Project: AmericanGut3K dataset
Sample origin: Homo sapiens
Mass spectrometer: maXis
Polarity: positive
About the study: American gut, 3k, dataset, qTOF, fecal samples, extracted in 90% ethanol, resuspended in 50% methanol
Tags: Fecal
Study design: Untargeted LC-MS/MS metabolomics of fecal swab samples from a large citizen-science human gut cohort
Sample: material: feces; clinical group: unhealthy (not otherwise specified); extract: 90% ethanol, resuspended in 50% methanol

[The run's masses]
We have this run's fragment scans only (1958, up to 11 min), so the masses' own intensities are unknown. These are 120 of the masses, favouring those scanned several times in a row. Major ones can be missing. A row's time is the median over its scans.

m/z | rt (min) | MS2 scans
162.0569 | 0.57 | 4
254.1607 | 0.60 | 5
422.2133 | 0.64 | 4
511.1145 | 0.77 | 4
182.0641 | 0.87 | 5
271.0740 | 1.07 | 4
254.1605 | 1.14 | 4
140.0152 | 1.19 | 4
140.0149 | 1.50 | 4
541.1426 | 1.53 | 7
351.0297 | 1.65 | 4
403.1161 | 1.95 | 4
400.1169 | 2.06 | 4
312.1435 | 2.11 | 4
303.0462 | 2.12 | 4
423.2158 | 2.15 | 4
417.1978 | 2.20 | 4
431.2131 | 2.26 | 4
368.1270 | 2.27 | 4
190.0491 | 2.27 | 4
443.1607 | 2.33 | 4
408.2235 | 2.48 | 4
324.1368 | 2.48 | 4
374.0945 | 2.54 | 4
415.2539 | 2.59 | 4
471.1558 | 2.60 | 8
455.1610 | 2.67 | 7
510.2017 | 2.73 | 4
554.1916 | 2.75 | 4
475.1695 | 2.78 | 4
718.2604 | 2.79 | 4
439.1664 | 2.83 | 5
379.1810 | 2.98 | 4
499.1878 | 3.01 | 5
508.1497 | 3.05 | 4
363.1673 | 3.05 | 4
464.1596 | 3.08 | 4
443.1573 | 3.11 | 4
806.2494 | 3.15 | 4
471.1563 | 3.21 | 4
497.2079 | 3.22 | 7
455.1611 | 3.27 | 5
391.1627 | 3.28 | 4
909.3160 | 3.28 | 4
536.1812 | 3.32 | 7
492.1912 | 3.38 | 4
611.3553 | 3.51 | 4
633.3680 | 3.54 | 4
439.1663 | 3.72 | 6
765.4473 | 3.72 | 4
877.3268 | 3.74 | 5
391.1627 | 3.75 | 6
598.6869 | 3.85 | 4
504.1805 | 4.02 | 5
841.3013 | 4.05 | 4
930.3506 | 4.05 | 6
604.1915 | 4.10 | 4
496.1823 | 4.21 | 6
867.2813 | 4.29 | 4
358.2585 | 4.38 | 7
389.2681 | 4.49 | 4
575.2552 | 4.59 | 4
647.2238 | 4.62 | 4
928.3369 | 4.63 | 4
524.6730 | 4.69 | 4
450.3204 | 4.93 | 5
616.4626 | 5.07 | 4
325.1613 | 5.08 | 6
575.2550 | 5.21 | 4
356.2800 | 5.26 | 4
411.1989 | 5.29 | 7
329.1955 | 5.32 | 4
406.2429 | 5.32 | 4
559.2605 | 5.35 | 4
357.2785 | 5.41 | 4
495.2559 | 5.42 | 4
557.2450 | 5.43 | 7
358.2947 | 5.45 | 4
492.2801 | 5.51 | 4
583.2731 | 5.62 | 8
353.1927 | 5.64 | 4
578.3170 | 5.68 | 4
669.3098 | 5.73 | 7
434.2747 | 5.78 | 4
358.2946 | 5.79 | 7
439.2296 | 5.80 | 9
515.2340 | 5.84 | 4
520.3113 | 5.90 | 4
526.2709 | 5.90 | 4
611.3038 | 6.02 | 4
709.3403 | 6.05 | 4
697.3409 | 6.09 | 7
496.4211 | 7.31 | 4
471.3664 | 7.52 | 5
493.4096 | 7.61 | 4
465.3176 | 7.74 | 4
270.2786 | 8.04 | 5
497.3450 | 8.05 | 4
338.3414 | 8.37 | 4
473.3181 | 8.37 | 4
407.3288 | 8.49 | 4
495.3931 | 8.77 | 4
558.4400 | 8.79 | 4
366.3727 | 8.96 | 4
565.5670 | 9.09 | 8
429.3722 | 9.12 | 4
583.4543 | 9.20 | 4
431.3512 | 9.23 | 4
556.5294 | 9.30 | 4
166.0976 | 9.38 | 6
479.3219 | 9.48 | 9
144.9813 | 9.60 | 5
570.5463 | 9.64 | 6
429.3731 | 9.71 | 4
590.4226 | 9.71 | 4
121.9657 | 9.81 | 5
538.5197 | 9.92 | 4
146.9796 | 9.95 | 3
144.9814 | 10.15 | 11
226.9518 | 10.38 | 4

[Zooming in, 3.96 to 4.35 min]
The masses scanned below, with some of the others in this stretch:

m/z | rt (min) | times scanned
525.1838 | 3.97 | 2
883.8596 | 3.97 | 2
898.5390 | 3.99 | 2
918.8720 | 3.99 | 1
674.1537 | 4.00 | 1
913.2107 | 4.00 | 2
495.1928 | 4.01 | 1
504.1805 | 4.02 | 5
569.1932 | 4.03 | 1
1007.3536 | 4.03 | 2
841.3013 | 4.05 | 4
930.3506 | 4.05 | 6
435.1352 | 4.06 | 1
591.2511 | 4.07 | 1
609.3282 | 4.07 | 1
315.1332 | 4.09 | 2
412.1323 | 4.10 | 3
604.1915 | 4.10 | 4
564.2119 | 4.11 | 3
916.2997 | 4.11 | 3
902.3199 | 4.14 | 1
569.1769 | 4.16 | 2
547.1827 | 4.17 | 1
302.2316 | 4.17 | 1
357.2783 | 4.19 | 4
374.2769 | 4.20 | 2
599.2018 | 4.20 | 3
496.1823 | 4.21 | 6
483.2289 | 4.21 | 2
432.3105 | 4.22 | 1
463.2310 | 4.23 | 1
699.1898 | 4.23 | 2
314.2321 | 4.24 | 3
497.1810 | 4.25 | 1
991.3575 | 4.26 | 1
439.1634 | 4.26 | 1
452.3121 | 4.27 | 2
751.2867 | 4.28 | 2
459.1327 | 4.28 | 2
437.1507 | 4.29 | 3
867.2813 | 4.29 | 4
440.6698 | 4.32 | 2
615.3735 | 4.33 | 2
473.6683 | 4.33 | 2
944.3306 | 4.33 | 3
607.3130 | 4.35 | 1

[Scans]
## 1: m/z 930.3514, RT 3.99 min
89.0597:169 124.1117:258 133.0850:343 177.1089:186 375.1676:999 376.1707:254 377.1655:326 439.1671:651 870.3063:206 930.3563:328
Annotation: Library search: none. No confident formula. Low-mass fragments fit 124.1117 C8H14N+, 89.0597 C4H9O2+.

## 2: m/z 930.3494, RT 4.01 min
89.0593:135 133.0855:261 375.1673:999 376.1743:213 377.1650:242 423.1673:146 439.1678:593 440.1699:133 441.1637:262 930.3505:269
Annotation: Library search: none. No confident formula. Low-mass fragments fit 89.0593 C4H9O2+.

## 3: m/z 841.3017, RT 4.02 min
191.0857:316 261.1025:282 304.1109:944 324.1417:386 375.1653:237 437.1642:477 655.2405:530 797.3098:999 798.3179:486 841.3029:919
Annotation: Ion formula probably C38H49N8O10S2+. Confidence 0.67.
Ranked candidates for C38H48N8O10S2 [M+H]+:
- CCN1CCN(C(=O)NC(C(=O)NC(C(=O)NC(C(=O)NCC2NC(C(=O)O)C(C)(C)S2)c2ccccc2)C2NC(C(=O)O)C(C)(C)S2)c2ccccc2)C(=O)C1=O (in silico): 0.15
- none of these: 0.85
Fragment ions:
- 841.3029: C38H49N8O10S2+ (precursor)
- 797.3098: C37H49N8O8S2+ loss of CO2
- 191.0857: C15H11+

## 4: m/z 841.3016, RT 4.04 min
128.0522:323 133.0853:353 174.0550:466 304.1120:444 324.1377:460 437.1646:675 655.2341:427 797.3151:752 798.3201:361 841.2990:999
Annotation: Ion formula probably C38H49N8O10S2+. Confidence 0.67.
Ranked candidates for C38H48N8O10S2 [M+H]+:
- CCN1CCN(C(=O)NC(C(=O)NC(C(=O)NC(C(=O)NCC2NC(C(=O)O)C(C)(C)S2)c2ccccc2)C2NC(C(=O)O)C(C)(C)S2)c2ccccc2)C(=O)C1=O (in silico): 0.15
- none of these: 0.85
Fragment ions:
- 841.2990: C38H49N8O10S2+ (precursor)
- 128.0522: C6H10NS+

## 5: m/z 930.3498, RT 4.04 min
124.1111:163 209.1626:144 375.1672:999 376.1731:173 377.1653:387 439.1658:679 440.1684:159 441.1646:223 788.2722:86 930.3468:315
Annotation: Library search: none. No confident formula. Low-mass fragments fit 124.1111 C8H14N+.

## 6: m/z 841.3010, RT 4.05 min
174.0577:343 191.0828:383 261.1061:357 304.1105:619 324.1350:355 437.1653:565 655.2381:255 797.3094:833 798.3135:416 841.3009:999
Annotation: Ion formula probably C38H49N8O10S2+. Confidence 0.67.
Ranked candidates for C38H48N8O10S2 [M+H]+:
- CCN1CCN(C(=O)NC(C(=O)NC(C(=O)NC(C(=O)NCC2NC(C(=O)O)C(C)(C)S2)c2ccccc2)C2NC(C(=O)O)C(C)(C)S2)c2ccccc2)C(=O)C1=O (in silico): 0.15
- none of these: 0.85
Fragment ions:
- 841.3009: C38H49N8O10S2+ (precursor)
- 797.3094: C37H49N8O8S2+ loss of CO2
- 174.0577: C7H12NO2S+

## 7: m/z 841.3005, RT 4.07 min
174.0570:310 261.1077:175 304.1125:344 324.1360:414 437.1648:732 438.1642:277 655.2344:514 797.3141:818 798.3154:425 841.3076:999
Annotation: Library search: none. No confident formula.

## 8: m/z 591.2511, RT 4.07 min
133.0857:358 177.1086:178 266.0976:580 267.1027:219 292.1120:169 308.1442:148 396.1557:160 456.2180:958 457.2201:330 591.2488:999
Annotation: C33H36FN2O7+; most likely C33H35FN2O7 as [M+H]+. No structure assigned. Confidence 0.79.
Ranked candidates for C33H35FN2O7 [M+H]+:
- CC(C)c1c(C(=O)Nc2ccc(O)cc2)c(-c2ccccc2O)c(-c2ccc(F)cc2)n1CCC(O)CC(O)CC(=O)O (in silico): 0.03
- CC(C)c1c(C(=O)Nc2ccc(O)cc2)c(-c2ccccc2)c(-c2ccc(F)c(O)c2)n1CCC(O)CC(O)CC(=O)O (in silico): 0.03
- CC(C)c1c(C(=O)Nc2ccccc2O)c(-c2ccccc2O)c(-c2ccc(F)cc2)n1CCC(O)CC(O)CC(=O)O (in silico): 0.03
- CC(C)c1c(C(=O)Nc2ccccc2O)c(-c2cccc(O)c2)c(-c2ccc(F)cc2)n1CCC(O)CC(O)CC(=O)O (in silico): 0.03
- none of these: 0.88

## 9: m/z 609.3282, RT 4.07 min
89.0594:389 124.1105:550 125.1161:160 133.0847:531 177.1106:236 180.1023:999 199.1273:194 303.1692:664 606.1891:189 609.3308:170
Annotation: C33H45N4O7+; most likely C33H44N4O7 as [M+H]+. No structure assigned. Confidence 0.75.
Fragment ions:
- 303.1692: C17H23N2O3+
- 180.1023: C10H14NO2+

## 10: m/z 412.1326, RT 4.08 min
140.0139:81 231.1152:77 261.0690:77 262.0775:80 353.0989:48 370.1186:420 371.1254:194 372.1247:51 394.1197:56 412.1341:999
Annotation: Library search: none. Tentative formulas, best first: C21H19FN3O5+ 0.24. Losses from the precursor: H2O to 394.1197.

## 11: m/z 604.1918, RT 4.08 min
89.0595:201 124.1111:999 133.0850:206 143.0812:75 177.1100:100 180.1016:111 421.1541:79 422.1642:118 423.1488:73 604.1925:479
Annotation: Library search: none. No confident formula. Low-mass fragments fit 143.0812 C6H11N2O2+, 124.1111 C8H14N+, 89.0595 C4H9O2+.

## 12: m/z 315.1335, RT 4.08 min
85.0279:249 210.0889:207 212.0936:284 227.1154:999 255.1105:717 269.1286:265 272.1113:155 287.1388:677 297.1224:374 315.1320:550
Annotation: C17H19N2O4+; most likely C17H18N2O4 as [M+H]+. No structure assigned.

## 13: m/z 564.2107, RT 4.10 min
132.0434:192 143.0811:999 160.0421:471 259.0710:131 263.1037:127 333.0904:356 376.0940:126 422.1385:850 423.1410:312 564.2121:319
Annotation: C25H34N5O8S+; most likely C25H33N5O8S as [M+H]+. No structure assigned. Confidence 0.87.
Ranked candidates for C25H33N5O8S [M+H]+:
- CCOC(=O)C(NC(=O)C(NC(=O)N1CCN(CC)C(=O)C1=O)c1ccccc1)C1NC(C(=O)O)C(C)(C)S1 (in silico): 0.22
- none of these: 0.78
Fragment ions:
- 564.2121: C25H34N5O8S+ (precursor)
- 376.0940: C17H18N3O5S+
- 333.0904: C16H17N2O4S+
- 160.0421: C6H10NO2S+
- 143.0811: C6H11N2O2+
- 132.0434: C8H6NO+

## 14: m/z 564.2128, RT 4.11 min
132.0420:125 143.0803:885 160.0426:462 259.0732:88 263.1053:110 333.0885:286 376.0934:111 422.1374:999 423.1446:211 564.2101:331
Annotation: C25H34N5O8S+; most likely C25H33N5O8S as [M+H]+. No structure assigned. Confidence 0.88.
Ranked candidates for C25H33N5O8S [M+H]+:
- CCOC(=O)C(NC(=O)C(NC(=O)N1CCN(CC)C(=O)C1=O)c1ccccc1)C1NC(C(=O)O)C(C)(C)S1 (in silico): 0.22
- none of these: 0.78
Fragment ions:
- 564.2101: C25H34N5O8S+ (precursor)
- 422.1374: C19H24N3O6S+
- 333.0885: C16H17N2O4S+
- 160.0426: C6H10NO2S+
- 143.0803: C6H11N2O2+

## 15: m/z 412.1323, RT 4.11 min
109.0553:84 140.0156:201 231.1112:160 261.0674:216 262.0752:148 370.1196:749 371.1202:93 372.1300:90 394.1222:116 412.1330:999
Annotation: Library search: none. Tentative formulas, best first: C21H22N3O4S+ 0.60. Top candidate: [M+H]+ of C21H21N3O4S. Assuming C21H22N3O4S+: fragments: 394.1222 C21H20N3O3S+, 370.1196 C19H20N3O3S+, 261.0674 C13H13N2O2S+, 231.1112 C13H15N2O2+, 140.0156 C6H6NOS+. Losses from the precursor: H2O to 394.1222, C2H2O to 370.1196.

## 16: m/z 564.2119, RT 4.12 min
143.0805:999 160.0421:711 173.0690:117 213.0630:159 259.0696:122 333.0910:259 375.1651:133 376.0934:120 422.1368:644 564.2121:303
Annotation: C25H34N5O8S+; most likely C25H33N5O8S as [M+H]+. No structure assigned. Confidence 0.87.
Ranked candidates for C25H33N5O8S [M+H]+:
- CCOC(=O)C(NC(=O)C(NC(=O)N1CCN(CC)C(=O)C1=O)c1ccccc1)C1NC(C(=O)O)C(C)(C)S1 (in silico): 0.22
- none of these: 0.78
Fragment ions:
- 564.2121: C25H34N5O8S+ (precursor)
- 422.1368: C19H24N3O6S+
- 173.0690: C8H7N5+•
- 160.0421: C6H10NO2S+
- 143.0805: C6H11N2O2+

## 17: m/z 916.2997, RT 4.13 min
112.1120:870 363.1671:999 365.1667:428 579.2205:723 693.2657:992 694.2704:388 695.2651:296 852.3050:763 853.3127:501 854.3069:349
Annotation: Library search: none. No confident formula. Low-mass fragments fit 112.1120 C7H14N+.

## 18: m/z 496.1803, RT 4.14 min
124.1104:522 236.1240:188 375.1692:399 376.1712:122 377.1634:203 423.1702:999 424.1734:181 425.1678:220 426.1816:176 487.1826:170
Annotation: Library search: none. No confident formula.

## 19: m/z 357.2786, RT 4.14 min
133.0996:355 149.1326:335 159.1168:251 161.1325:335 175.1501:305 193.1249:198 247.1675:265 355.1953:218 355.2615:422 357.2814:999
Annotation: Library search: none. No confident formula. Low-mass fragments fit 161.1325 C12H17+, 159.1168 C12H15+, 149.1326 C11H17+.

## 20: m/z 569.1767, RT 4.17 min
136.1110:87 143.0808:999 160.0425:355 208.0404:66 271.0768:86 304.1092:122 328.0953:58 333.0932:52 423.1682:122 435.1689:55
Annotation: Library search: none. No confident formula. Low-mass fragments fit 143.0808 C6H11N2O2+, 136.1110 C9H14N+.

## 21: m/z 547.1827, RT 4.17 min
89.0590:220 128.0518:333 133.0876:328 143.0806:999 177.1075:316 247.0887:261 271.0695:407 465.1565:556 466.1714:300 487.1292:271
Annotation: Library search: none. No confident formula. Low-mass fragments fit 143.0806 C6H11N2O2+, 89.0590 C4H9O2+.

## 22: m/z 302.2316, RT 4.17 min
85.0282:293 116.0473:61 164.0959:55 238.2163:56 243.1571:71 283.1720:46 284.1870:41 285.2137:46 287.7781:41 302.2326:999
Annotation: Ion formula probably C16H32NO4+. Confidence 0.58.
Fragment ions:
- 302.2326: C16H32NO4+ (precursor)
- 243.1571: C13H23O4+ loss of C3H9N
- 238.2163: C15H28NO+ loss of CH2O2 + H2O
- 85.0282: C4H5O2+

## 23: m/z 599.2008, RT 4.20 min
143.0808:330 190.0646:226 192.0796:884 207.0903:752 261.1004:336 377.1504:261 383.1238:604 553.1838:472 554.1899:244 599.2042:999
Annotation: C28H32ClN6O7+; most likely C28H31ClN6O7 as [M+H]+. No structure assigned. Confidence 0.89.
Ranked candidates for C28H31ClN6O7 [M+H]+:
- losartan n2-glucuronide, CCCCc1nc(Cl)c(CO)n1Cc1ccc(-c2ccccc2-c2nnn(C3OC(C(=O)O)C(O)C(O)C3O)n2)cc1: 0.41
- CCCCc1nc(Cl)c(CO)n1Cc1ccc(-c2ccccc2-c2nnnn2C2OC(C(=O)O)C(O)C(O)C2O)cc1: 0.27
- CCCCc1nc(Cl)c(COC2OC(C(=O)O)C(O)C(O)C2O)n1Cc1ccc(-c2ccccc2-c2nn[nH]n2)cc1: 0.03
- none of these: 0.29
Fragment ions:
- 599.2042: C28H32ClN6O7+ (precursor)
- 192.0796: C14H10N+
- 190.0646: C14H8N+
- 143.0808: C6H11N2O2+

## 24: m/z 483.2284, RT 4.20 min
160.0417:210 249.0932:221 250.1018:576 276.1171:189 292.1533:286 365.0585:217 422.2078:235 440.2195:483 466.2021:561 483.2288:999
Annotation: Tentatively CC(C)c1c(C(N)=O)c(-c2ccccc2)c(-c2ccc(F)cc2)n1CCC(O)CC(O)CC(=O)O (C27H31FN2O5, [M+H]+). Confidence 0.59. Likely class: Pyrroles. This scan alone may not settle the call.
Ranked candidates:
- CC(C)c1c(C(N)=O)c(-c2ccccc2)c(-c2ccc(F)cc2)n1CCC(O)CC(O)CC(=O)O as [M+H]+: 0.59
- CC(C)n1c(CCC(O)CC(O)CC(=O)O)c(-c2ccc(F)cc2)c(-c2ccccc2)c1C(N)=O as [M+H]+: 0.03
- CC(C)c1c(C(=O)O)c(-c2ccccc2)c(-c2ccc(F)cc2)n1CCC1CC(O)CC(=O)O1 as [M+NH4]+: 0.03
- none of these: 0.35
Fragment ions:
- 483.2288: C27H32FN2O5+ (precursor)
- 466.2021: C27H29FNO5+ loss of NH3
- 440.2195: C26H31FNO4+ loss of HNCO
- 422.2078: C26H30O5+•
- 276.1171: C19H15FN+
- 250.1018: C17H13FN+
- 249.0932: C14H14FO3+

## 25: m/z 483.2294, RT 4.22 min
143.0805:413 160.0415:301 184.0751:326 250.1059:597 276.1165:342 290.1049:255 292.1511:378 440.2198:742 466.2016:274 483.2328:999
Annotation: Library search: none. Tentative formulas, best first: C22H35N4O6S+ 0.11. Losses from the precursor: NH3 to 466.2016. Low-mass fragments fit 143.0805 C6H11N2O2+.

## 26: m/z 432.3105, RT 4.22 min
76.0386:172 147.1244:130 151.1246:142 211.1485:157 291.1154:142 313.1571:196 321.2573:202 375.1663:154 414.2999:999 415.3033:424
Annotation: Ion formula C26H42NO4+; adduct and structure open.

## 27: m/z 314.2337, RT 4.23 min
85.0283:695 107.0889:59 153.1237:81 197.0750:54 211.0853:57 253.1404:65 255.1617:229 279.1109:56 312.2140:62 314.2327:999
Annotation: Ion formula C17H32NO4+; adduct and structure open. Confidence 0.94. Likely class: Fatty Acyls.
Fragment ions:
- 314.2327: C17H32NO4+ (precursor)
- 85.0283: C4H5O2+

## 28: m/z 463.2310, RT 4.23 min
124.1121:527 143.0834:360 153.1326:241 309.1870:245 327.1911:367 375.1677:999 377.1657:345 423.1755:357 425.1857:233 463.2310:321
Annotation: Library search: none. No confident formula. Low-mass fragments fit 124.1121 C8H14N+.

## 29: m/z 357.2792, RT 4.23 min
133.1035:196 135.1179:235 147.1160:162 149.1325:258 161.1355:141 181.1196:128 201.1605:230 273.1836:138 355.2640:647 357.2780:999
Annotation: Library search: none. No confident formula. Low-mass fragments fit 149.1325 C11H17+, 147.1160 C11H15+.

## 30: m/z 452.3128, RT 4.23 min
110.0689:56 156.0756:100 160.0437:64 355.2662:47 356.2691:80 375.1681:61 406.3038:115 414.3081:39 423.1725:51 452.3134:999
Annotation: Ion formula probably C24H42N3O5+. This scan alone may not settle the call.

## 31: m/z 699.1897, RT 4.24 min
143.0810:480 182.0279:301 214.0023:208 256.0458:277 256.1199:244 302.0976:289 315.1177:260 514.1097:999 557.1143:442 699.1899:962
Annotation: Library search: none. No confident formula. Low-mass fragments fit 143.0810 C6H11N2O2+.

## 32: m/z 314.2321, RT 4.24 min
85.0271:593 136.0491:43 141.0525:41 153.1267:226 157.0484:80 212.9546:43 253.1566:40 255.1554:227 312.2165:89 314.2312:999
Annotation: Ion formula C17H32NO4+; adduct and structure open.

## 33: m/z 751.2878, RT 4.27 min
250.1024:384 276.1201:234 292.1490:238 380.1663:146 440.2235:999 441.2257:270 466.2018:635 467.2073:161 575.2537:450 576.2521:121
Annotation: C39H44FN2O12+; most likely C39H43FN2O12 as [M+H]+. No structure assigned. Confidence 0.92. Likely class: Pyrroles.
Ranked candidates for C39H43FN2O12 [M+H]+:
- CC(C)c1c(C(=O)Nc2ccc(OC3OC(C(=O)O)C(O)C(O)C3O)cc2)c(-c2ccccc2)c(-c2ccc(F)cc2)n1CCC(O)CC(O)CC(=O)O (in silico): 0.06
- CC(C)c1c(C(=O)Nc2ccccc2OC2OC(C(=O)O)C(O)C(O)C2O)c(-c2ccccc2)c(-c2ccc(F)cc2)n1CCC(O)CC(O)CC(=O)O (in silico): 0.06
- none of these: 0.88
Fragment ions:
- 576.2521: C37H35FNO4+
- 575.2537: C33H36FN2O6+
- 380.1663: C23H23FNO3+
- 292.1490: C20H19FN+
- 250.1024: C17H13FN+

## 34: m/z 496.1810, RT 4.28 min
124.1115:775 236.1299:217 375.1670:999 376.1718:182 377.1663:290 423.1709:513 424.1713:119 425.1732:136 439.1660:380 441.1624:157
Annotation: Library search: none. No confident formula. Low-mass fragments fit 124.1115 C8H14N+.

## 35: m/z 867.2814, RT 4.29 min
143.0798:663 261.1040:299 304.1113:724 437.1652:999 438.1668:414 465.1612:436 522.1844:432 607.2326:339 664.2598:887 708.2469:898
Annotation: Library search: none. No confident formula.

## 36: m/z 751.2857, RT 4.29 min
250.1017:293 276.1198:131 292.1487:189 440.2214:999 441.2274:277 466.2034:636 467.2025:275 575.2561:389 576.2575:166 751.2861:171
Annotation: C39H44FN2O12+; most likely C39H43FN2O12 as [M+H]+. No structure assigned. Confidence 0.91. Likely class: Pyrroles.
Ranked candidates for C39H43FN2O12 [M+H]+:
- CC(C)c1c(C(=O)Nc2ccc(OC3OC(C(=O)O)C(O)C(O)C3O)cc2)c(-c2ccccc2)c(-c2ccc(F)cc2)n1CCC(O)CC(O)CC(=O)O (in silico): 0.06
- CC(C)c1c(C(=O)Nc2ccccc2OC2OC(C(=O)O)C(O)C(O)C2O)c(-c2ccccc2)c(-c2ccc(F)cc2)n1CCC(O)CC(O)CC(=O)O (in silico): 0.06
- none of these: 0.88
Fragment ions:
- 751.2861: C39H44FN2O12+ (precursor)
- 292.1487: C20H19FN+
- 250.1017: C17H13FN+

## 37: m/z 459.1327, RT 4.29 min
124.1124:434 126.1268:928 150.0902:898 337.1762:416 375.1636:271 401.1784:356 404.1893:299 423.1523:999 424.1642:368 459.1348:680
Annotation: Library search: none. No confident formula. Low-mass fragments fit 126.1268 C8H16N+, 124.1124 C8H14N+.

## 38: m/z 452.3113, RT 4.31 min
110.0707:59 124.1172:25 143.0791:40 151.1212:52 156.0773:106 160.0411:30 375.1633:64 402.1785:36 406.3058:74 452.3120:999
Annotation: Ion formula probably C24H42N3O5+.

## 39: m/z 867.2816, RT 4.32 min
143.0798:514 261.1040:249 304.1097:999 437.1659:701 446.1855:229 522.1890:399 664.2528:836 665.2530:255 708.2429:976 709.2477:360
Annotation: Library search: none. No confident formula.

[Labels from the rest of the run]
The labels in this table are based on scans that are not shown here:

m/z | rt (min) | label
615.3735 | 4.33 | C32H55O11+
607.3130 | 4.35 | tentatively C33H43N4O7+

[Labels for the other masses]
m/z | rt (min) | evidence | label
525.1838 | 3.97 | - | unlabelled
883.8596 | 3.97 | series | probably an ethoxylated polymer, in a series with steps of C2H4O
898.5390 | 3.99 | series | probably an ethoxylated polymer, in a series with steps of C2H4O
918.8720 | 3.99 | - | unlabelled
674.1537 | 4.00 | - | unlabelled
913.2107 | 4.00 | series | probably an ethoxylated polymer, in a series with steps of C2H4O
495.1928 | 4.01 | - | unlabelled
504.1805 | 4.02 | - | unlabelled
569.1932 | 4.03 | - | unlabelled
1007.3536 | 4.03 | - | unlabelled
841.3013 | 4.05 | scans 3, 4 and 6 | tentatively C38H49N8O10S2+
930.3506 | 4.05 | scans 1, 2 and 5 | unlabelled
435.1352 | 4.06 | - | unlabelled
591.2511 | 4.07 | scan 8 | probably C33H35FN2O7 [M+H]+
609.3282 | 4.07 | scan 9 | probably C33H44N4O7 [M+H]+
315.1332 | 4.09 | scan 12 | probably C17H18N2O4 [M+H]+
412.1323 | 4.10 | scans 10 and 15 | unlabelled
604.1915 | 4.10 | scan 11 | unlabelled
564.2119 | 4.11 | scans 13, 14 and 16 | probably C25H33N5O8S [M+H]+
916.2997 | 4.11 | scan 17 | unlabelled
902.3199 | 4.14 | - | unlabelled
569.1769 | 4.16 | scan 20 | unlabelled
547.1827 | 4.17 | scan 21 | unlabelled
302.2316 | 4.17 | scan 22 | tentatively C16H32NO4+
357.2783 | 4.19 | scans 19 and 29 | unlabelled
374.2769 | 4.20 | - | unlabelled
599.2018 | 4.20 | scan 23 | probably C28H31ClN6O7 [M+H]+
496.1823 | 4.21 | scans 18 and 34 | unlabelled
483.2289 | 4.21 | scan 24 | tentatively CC(C)c1c(C(N)=O)c(-c2ccccc2)c(-c2ccc(F)cc2)n1CCC(O)CC(O)CC(=O)O, C27H31FN2O5 [M+H]+
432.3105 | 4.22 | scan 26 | probably C26H42NO4+
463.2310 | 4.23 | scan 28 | unlabelled
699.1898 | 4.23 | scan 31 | unlabelled
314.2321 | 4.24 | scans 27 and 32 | C17H32NO4+
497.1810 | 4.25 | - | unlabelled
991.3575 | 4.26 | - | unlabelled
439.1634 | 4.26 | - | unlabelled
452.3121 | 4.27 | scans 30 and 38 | tentatively C24H42N3O5+
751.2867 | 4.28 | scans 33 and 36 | probably C39H43FN2O12 [M+H]+
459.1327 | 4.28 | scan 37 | unlabelled
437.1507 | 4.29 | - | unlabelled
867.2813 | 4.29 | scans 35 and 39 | unlabelled
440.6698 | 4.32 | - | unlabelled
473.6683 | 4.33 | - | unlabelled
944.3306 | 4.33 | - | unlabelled